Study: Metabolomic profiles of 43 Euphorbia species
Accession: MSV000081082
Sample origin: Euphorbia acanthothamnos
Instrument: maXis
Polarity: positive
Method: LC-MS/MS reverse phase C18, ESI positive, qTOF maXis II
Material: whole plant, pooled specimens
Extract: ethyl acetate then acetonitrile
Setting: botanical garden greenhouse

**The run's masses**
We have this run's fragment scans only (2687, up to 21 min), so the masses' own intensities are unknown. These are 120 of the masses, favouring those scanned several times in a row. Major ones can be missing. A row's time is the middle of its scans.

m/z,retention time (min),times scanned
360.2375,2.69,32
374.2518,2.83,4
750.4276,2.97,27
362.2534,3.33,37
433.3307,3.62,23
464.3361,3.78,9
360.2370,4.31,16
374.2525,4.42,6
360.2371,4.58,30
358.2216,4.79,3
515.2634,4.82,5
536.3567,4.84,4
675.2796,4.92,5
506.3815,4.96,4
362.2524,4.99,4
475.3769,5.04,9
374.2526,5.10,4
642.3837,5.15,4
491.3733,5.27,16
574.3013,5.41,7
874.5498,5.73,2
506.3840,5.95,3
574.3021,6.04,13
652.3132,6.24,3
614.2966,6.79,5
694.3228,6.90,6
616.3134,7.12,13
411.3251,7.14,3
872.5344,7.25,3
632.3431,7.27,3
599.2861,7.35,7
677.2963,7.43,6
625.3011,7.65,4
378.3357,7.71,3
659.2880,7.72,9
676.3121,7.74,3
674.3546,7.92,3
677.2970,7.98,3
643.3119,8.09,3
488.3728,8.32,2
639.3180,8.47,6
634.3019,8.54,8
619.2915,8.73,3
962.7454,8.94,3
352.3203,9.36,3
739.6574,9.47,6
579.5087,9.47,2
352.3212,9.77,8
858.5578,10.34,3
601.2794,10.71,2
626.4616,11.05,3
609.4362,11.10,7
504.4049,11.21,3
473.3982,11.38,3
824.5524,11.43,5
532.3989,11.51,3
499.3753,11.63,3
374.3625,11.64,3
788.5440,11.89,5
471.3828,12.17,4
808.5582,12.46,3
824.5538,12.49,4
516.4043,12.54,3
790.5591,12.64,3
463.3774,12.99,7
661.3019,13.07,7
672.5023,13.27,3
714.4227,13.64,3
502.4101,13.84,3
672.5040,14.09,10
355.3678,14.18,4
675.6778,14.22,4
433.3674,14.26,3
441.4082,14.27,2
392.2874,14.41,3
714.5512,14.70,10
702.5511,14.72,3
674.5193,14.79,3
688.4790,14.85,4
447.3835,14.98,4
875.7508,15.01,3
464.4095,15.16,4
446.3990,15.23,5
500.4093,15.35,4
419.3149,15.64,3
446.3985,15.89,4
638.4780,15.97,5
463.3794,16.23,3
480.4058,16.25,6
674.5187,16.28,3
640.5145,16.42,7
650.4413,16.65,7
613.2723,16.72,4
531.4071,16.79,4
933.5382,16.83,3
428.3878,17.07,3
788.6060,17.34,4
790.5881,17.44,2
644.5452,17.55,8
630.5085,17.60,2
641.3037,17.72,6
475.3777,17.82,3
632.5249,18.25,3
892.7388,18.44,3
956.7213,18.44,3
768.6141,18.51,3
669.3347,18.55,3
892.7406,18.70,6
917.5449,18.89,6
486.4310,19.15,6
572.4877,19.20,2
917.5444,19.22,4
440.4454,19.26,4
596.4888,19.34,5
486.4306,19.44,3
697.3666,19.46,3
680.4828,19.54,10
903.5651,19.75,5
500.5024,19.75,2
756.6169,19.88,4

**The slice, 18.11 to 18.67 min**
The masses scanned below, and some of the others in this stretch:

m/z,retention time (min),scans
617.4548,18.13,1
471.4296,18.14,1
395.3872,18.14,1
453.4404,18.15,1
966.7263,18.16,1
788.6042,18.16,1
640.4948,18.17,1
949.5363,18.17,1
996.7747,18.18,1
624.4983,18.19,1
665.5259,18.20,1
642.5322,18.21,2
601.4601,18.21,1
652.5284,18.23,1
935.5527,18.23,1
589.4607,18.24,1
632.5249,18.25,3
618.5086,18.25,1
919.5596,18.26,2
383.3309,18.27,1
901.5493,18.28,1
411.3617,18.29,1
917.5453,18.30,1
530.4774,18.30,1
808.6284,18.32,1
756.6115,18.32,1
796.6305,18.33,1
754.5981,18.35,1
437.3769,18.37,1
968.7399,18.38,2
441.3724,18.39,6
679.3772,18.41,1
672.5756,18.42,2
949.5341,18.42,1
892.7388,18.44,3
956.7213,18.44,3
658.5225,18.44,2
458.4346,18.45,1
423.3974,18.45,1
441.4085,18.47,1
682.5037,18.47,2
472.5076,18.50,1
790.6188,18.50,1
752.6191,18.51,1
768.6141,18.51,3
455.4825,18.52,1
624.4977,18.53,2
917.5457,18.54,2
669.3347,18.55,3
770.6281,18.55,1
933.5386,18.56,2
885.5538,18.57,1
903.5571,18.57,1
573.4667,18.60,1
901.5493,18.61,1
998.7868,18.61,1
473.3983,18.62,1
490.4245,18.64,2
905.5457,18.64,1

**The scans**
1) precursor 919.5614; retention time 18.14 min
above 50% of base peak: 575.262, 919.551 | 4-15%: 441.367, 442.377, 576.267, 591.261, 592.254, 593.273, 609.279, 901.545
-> Mass differences fit H2O to 901.545.

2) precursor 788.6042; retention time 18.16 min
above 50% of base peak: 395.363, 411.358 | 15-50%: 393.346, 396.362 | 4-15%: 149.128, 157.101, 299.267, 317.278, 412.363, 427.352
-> Low-mass fragments fit 157.101 C12H13+.

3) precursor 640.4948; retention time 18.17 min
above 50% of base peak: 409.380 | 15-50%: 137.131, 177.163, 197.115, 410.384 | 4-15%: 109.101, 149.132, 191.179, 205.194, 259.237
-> Low-mass fragments fit 149.132 C11H17+, 137.131 C10H17+, 109.101 C8H13+.

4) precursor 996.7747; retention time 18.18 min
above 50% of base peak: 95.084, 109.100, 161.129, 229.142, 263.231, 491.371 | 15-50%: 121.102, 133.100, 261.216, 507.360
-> Low-mass fragments fit 133.100 C10H13+, 109.100 C8H13+.

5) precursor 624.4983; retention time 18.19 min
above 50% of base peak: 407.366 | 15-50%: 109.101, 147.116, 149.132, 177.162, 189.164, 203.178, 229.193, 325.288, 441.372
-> Ion C40H66NO4+, likely [M+NH4]+ of C40H62O4; structure open.
Peaks: 109.101 C8H13+; 147.116 C11H15+; 149.132 C11H17+; 177.162 C13H21+; 203.178 C15H23+; 229.193 C17H25+; 325.288 C24H37+; 407.366 C30H47+; 441.372 C30H49O2+

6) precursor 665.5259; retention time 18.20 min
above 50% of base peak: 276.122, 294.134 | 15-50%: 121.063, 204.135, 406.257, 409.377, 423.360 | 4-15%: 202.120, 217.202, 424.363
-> Unknown.

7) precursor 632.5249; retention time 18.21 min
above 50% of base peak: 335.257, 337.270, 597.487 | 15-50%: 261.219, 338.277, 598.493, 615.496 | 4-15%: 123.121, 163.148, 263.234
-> Level 3: DG 18:2_18:3 | C39H66O5 | [M+NH4]+.
Peaks: 261.219 C18H29O+; 335.257 C21H35O3+; 337.270 C21H37O3+; 615.496 C39H67O5+ loss of NH3

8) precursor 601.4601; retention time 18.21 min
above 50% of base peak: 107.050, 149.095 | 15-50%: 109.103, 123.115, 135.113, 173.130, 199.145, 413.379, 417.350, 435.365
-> Low-mass fragments fit 149.095 C10H13O+.

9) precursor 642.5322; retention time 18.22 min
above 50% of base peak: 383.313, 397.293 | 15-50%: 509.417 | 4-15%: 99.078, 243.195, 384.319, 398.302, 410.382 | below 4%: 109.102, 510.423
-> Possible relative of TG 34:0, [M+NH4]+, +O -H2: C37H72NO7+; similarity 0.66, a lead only.

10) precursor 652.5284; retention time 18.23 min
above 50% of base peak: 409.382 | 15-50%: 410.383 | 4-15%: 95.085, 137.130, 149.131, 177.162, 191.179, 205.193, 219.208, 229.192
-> Tentative composition C42H70NO4+. Class: Prenol lipids.
Peaks: 95.085 C7H11+; 149.131 C11H17+; 177.162 C13H21+; 191.179 C14H23+; 205.193 C15H25+; 219.208 C16H27+; 409.382 C30H49+

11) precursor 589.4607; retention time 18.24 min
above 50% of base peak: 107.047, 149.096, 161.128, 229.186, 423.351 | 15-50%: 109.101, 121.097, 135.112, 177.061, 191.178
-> Low-mass fragments fit 135.112 C5H15N2O2+, 109.101 C8H13+.

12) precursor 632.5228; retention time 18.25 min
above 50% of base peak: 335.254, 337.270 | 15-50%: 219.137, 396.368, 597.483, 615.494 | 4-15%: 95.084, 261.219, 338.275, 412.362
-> Lipid: DG 18:2_18:3 (C39H66O5, [M+NH4]+).
Peaks: 95.084 C7H11+; 219.137 C14H19O2+; 261.219 C18H29O+; 597.483 C39H65O4+ loss of H2O + NH3; 615.494 C39H67O5+ loss of NH3

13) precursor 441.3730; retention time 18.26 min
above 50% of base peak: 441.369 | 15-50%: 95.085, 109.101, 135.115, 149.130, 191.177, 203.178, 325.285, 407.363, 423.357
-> Composition C30H49O2+; not identified further. Class: Prenol lipids.
Peaks: 95.085 C7H11+; 109.101 C8H13+; 203.178 C15H23+; 441.369 precursor

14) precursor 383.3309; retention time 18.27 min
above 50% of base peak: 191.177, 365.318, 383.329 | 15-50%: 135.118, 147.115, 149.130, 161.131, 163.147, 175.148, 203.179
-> Composition C27H43O+; not identified further.
Peaks: 163.147 C12H19+; 191.177 C14H23+; 203.179 C15H23+; 365.318 C27H41+ loss of H2O; 383.329 precursor

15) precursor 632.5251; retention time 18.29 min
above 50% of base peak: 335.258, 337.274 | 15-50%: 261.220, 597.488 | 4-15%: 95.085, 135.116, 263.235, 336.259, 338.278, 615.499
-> Composition C39H70NO5+; not identified further.
Peaks: 95.085 C7H11+; 135.116 C10H15+; 261.220 C18H29O+; 263.235 C18H31O+; 335.258 C24H33N+•; 337.274 C24H35N+•

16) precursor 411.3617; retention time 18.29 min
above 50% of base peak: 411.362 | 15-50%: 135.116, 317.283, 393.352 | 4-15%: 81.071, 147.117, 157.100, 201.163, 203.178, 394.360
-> Composition C29H47O+; not identified further.
Peaks: 135.116 C10H15+; 157.100 C12H13+; 201.163 C15H21+; 203.178 C15H23+; 317.283 C22H37O+ loss of C7H10; 411.362 precursor

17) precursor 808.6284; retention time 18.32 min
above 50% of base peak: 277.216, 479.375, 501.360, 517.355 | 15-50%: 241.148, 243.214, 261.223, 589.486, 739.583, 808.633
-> Not annotated.

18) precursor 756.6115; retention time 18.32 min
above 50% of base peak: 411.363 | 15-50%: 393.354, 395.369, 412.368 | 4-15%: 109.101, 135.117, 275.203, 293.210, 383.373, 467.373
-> Low-mass fragments fit 135.117 C10H15+, 109.101 C8H13+.

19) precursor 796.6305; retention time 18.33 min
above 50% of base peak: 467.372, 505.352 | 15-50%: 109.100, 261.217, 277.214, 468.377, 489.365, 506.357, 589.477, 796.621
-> Low-mass fragments fit 109.100 C8H13+.

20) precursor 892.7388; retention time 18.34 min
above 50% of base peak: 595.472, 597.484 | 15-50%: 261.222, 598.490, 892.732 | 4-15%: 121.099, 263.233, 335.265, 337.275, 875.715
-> Level 3: TG 54:8 | C57H94O6 | [M+NH4]+. Only the total of carbons and double bonds is known.
Peaks: 337.275 C24H35N+•; 597.484 C39H65O4+; 892.732 precursor

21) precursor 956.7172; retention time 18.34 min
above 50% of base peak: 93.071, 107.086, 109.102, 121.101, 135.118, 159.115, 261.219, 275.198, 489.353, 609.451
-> Unknown.

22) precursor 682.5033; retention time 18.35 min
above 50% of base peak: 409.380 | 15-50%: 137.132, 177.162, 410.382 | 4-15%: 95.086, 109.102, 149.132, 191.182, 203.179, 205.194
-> Tentative composition C42H68NO6+.
Peaks: 137.132 C10H17+; 149.132 C11H17+; 177.162 C13H21+; 205.194 C15H25+; 409.380 C30H49+

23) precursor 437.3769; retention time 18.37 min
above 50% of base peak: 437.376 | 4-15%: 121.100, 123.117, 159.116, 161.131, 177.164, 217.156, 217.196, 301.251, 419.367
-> Tentative composition C31H49O+.

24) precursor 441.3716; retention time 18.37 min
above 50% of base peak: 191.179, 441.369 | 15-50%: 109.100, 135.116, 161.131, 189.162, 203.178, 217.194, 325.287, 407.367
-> Composition C30H49O2+; not identified further. Class: Prenol lipids.
Peaks: 109.100 C8H13+; 135.116 C10H15+; 189.162 C14H21+; 191.179 C14H23+; 203.178 C15H23+; 217.194 C16H25+; 325.287 C24H37+; 441.369 precursor

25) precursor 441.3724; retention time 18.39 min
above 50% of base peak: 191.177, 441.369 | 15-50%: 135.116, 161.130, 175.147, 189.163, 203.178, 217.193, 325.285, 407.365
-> Composition C30H49O2+; not identified further. Class: Prenol lipids.
Peaks: 135.116 C10H15+; 175.147 C13H19+; 189.163 C14H21+; 191.177 C14H23+; 203.178 C15H23+; 441.369 precursor

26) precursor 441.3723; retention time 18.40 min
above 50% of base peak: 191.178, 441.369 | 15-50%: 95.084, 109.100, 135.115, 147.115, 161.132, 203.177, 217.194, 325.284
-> Composition C30H49O2+; not identified further. Class: Prenol lipids.
Peaks: 95.084 C7H11+; 109.100 C8H13+; 135.115 C10H15+; 147.115 C11H15+; 191.178 C14H23+; 203.177 C15H23+; 217.194 C16H25+; 441.369 precursor

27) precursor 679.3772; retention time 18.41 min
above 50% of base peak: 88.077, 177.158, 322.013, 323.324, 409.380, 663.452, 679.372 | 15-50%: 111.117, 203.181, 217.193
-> Low-mass fragments fit 111.117 C8H15+.

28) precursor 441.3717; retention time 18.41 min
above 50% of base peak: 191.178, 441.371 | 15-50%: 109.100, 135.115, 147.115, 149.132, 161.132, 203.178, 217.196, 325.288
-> Composition C30H49O2+; not identified further. Class: Prenol lipids.
Peaks: 109.100 C8H13+; 135.115 C10H15+; 147.115 C11H15+; 149.132 C11H17+; 191.178 C14H23+; 203.178 C15H23+; 325.288 C24H37+; 441.371 precursor

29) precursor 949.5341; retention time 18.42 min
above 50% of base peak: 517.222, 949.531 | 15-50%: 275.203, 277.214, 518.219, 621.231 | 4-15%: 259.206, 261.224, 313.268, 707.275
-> Unassigned.

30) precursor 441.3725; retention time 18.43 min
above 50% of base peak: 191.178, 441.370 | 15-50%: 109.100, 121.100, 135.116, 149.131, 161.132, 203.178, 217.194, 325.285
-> Composition C30H49O2+; not identified further. Class: Prenol lipids.
Peaks: 109.100 C8H13+; 135.116 C10H15+; 149.131 C11H17+; 191.178 C14H23+; 203.178 C15H23+; 217.194 C16H25+; 441.370 precursor

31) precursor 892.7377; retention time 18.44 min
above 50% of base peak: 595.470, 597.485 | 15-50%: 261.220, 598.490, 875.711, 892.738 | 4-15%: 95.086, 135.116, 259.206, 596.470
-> Level 3: TG 54:8 | C57H94O6 | [M+NH4]+.
Peaks: 95.086 C7H11+; 135.116 C10H15+; 261.220 C18H29O+; 595.470 C39H63O4+; 597.485 C39H65O4+; 892.738 precursor

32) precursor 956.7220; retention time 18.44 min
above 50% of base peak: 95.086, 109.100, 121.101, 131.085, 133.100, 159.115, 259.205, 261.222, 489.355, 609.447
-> Low-mass fragments fit 159.115 C12H15+, 133.100 C10H13+, 131.085 C10H11+, 109.100 C8H13+, 95.086 C7H11+.

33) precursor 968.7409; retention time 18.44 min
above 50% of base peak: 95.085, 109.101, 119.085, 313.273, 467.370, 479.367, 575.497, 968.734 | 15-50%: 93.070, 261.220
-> Tentative composition C55H102NO12+. A better scan would help confirm this.
Peaks: 95.085 C7H11+; 109.101 C8H13+; 119.085 C9H11+; 261.220 C18H29O+; 313.273 C22H35N+•; 467.370 C28H51O5+; 968.734 precursor

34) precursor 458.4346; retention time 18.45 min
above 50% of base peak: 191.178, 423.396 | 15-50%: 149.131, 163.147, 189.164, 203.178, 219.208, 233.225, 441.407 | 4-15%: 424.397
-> Composition C31H56NO+; not identified further.
Peaks: 149.131 C11H17+; 163.147 C12H19+; 191.178 C14H23+; 203.178 C15H23+; 233.225 C17H29+; 423.396 C31H51+ loss of H2O + NH3; 441.407 C31H53O+ loss of NH3

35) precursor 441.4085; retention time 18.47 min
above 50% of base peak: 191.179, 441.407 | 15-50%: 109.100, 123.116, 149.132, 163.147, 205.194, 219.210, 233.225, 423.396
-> Composition C31H53O+; not identified further. Class: Prenol lipids.
Peaks: 109.100 C8H13+; 123.116 C9H15+; 149.132 C11H17+; 163.147 C12H19+; 191.179 C14H23+; 205.194 C15H25+; 219.210 C16H27+; 233.225 C17H29+; 423.396 C31H51+ loss of H2O; 441.407 precursor

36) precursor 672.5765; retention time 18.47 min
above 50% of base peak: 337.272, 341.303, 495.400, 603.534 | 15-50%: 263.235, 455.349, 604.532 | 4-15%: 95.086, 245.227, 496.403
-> Tentative composition C39H78NO7+.

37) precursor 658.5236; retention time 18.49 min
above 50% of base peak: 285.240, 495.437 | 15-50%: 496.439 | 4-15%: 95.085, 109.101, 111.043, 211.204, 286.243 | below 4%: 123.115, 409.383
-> Tentative composition C37H72NO8+.
Peaks: 95.085 C7H11+; 109.101 C8H13+; 111.043 C6H7O2+; 211.204 C14H27O+; 285.240 C17H33O3+; 495.437 C31H59O4+

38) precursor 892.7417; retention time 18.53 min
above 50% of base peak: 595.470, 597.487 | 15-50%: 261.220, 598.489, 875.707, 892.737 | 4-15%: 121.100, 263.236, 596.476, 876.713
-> [M+NH4]+ of TG 54:8, C57H94O6 (rule-based lipid annotation).
Peaks: 261.220 C18H29O+; 263.236 C18H31O+; 595.470 C39H63O4+; 597.487 C39H65O4+; 875.707 C57H95O6+ loss of NH3; 892.737 precursor

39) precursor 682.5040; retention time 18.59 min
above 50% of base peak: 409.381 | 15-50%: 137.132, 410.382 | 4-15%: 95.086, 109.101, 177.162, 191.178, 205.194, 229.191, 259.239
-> Tentative composition C42H68NO6+.
Peaks: 95.086 C7H11+; 109.101 C8H13+; 137.132 C10H17+; 191.178 C14H23+; 205.194 C15H25+; 259.239 C19H31+; 409.381 C30H49+

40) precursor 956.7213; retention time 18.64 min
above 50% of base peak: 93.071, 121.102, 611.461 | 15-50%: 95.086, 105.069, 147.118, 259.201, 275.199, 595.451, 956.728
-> Low-mass fragments fit 105.069 C8H9+.

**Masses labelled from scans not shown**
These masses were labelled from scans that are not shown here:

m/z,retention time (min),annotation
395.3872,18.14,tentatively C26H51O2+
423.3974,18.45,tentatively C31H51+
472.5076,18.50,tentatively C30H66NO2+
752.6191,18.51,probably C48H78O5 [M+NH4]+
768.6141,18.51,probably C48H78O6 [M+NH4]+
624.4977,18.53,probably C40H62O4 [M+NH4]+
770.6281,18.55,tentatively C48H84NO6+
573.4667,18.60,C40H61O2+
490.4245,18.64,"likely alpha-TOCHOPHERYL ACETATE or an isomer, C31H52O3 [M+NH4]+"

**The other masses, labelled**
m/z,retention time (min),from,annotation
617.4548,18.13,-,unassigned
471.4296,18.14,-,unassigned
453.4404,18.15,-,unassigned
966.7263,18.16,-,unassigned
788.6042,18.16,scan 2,unassigned
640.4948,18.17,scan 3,unassigned
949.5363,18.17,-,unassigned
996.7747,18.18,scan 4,unassigned
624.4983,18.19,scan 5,probably C40H62O4 [M+NH4]+
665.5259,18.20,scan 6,unassigned
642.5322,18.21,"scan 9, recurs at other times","unassigned (perhaps background, or a peak's tail)"
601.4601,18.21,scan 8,unassigned
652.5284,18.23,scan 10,tentatively C42H70NO4+
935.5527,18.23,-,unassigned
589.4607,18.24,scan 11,unassigned
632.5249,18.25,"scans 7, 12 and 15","DG 18:2_18:3, C39H66O5 [M+NH4]+"
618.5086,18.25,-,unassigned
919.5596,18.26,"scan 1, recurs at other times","unassigned (perhaps background, or a peak's tail)"
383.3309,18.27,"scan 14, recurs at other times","C27H43O+ (perhaps background, or a peak's tail)"
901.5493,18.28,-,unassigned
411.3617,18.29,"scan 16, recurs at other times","C29H47O+ (perhaps background, or a peak's tail)"
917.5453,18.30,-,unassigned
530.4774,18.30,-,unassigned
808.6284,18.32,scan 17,unassigned
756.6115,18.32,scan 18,unassigned
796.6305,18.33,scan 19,unassigned
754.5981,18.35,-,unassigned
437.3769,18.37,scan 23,tentatively C31H49O+
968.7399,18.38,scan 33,tentatively C55H102NO12+
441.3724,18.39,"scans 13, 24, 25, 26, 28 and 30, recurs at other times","C30H49O2+ (perhaps background, or a peak's tail)"
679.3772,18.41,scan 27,unassigned
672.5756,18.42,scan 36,tentatively C39H78NO7+
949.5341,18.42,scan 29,unassigned
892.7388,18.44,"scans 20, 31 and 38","TG 54:8, C57H94O6 [M+NH4]+"
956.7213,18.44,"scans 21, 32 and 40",unassigned
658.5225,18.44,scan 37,tentatively C37H72NO8+
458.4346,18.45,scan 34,C31H56NO+
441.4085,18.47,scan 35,C31H53O+
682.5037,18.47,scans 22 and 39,tentatively C42H68NO6+
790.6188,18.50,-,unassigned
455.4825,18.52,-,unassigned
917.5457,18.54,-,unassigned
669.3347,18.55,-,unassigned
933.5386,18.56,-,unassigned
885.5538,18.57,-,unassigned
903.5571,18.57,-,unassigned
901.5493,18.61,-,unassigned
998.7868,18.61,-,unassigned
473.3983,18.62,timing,probably [M+H]+ of the molecule that gives 490.4245 (likely alpha-TOCHOPHERYL ACETATE or an isomer)
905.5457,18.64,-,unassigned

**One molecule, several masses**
- At 18.64 min, 2 masses probably come from one molecule, likely alpha-TOCHOPHERYL ACETATE or an isomer (C31H52O3): 490.4245 [M+NH4]+ and 473.3983 [M+H]+.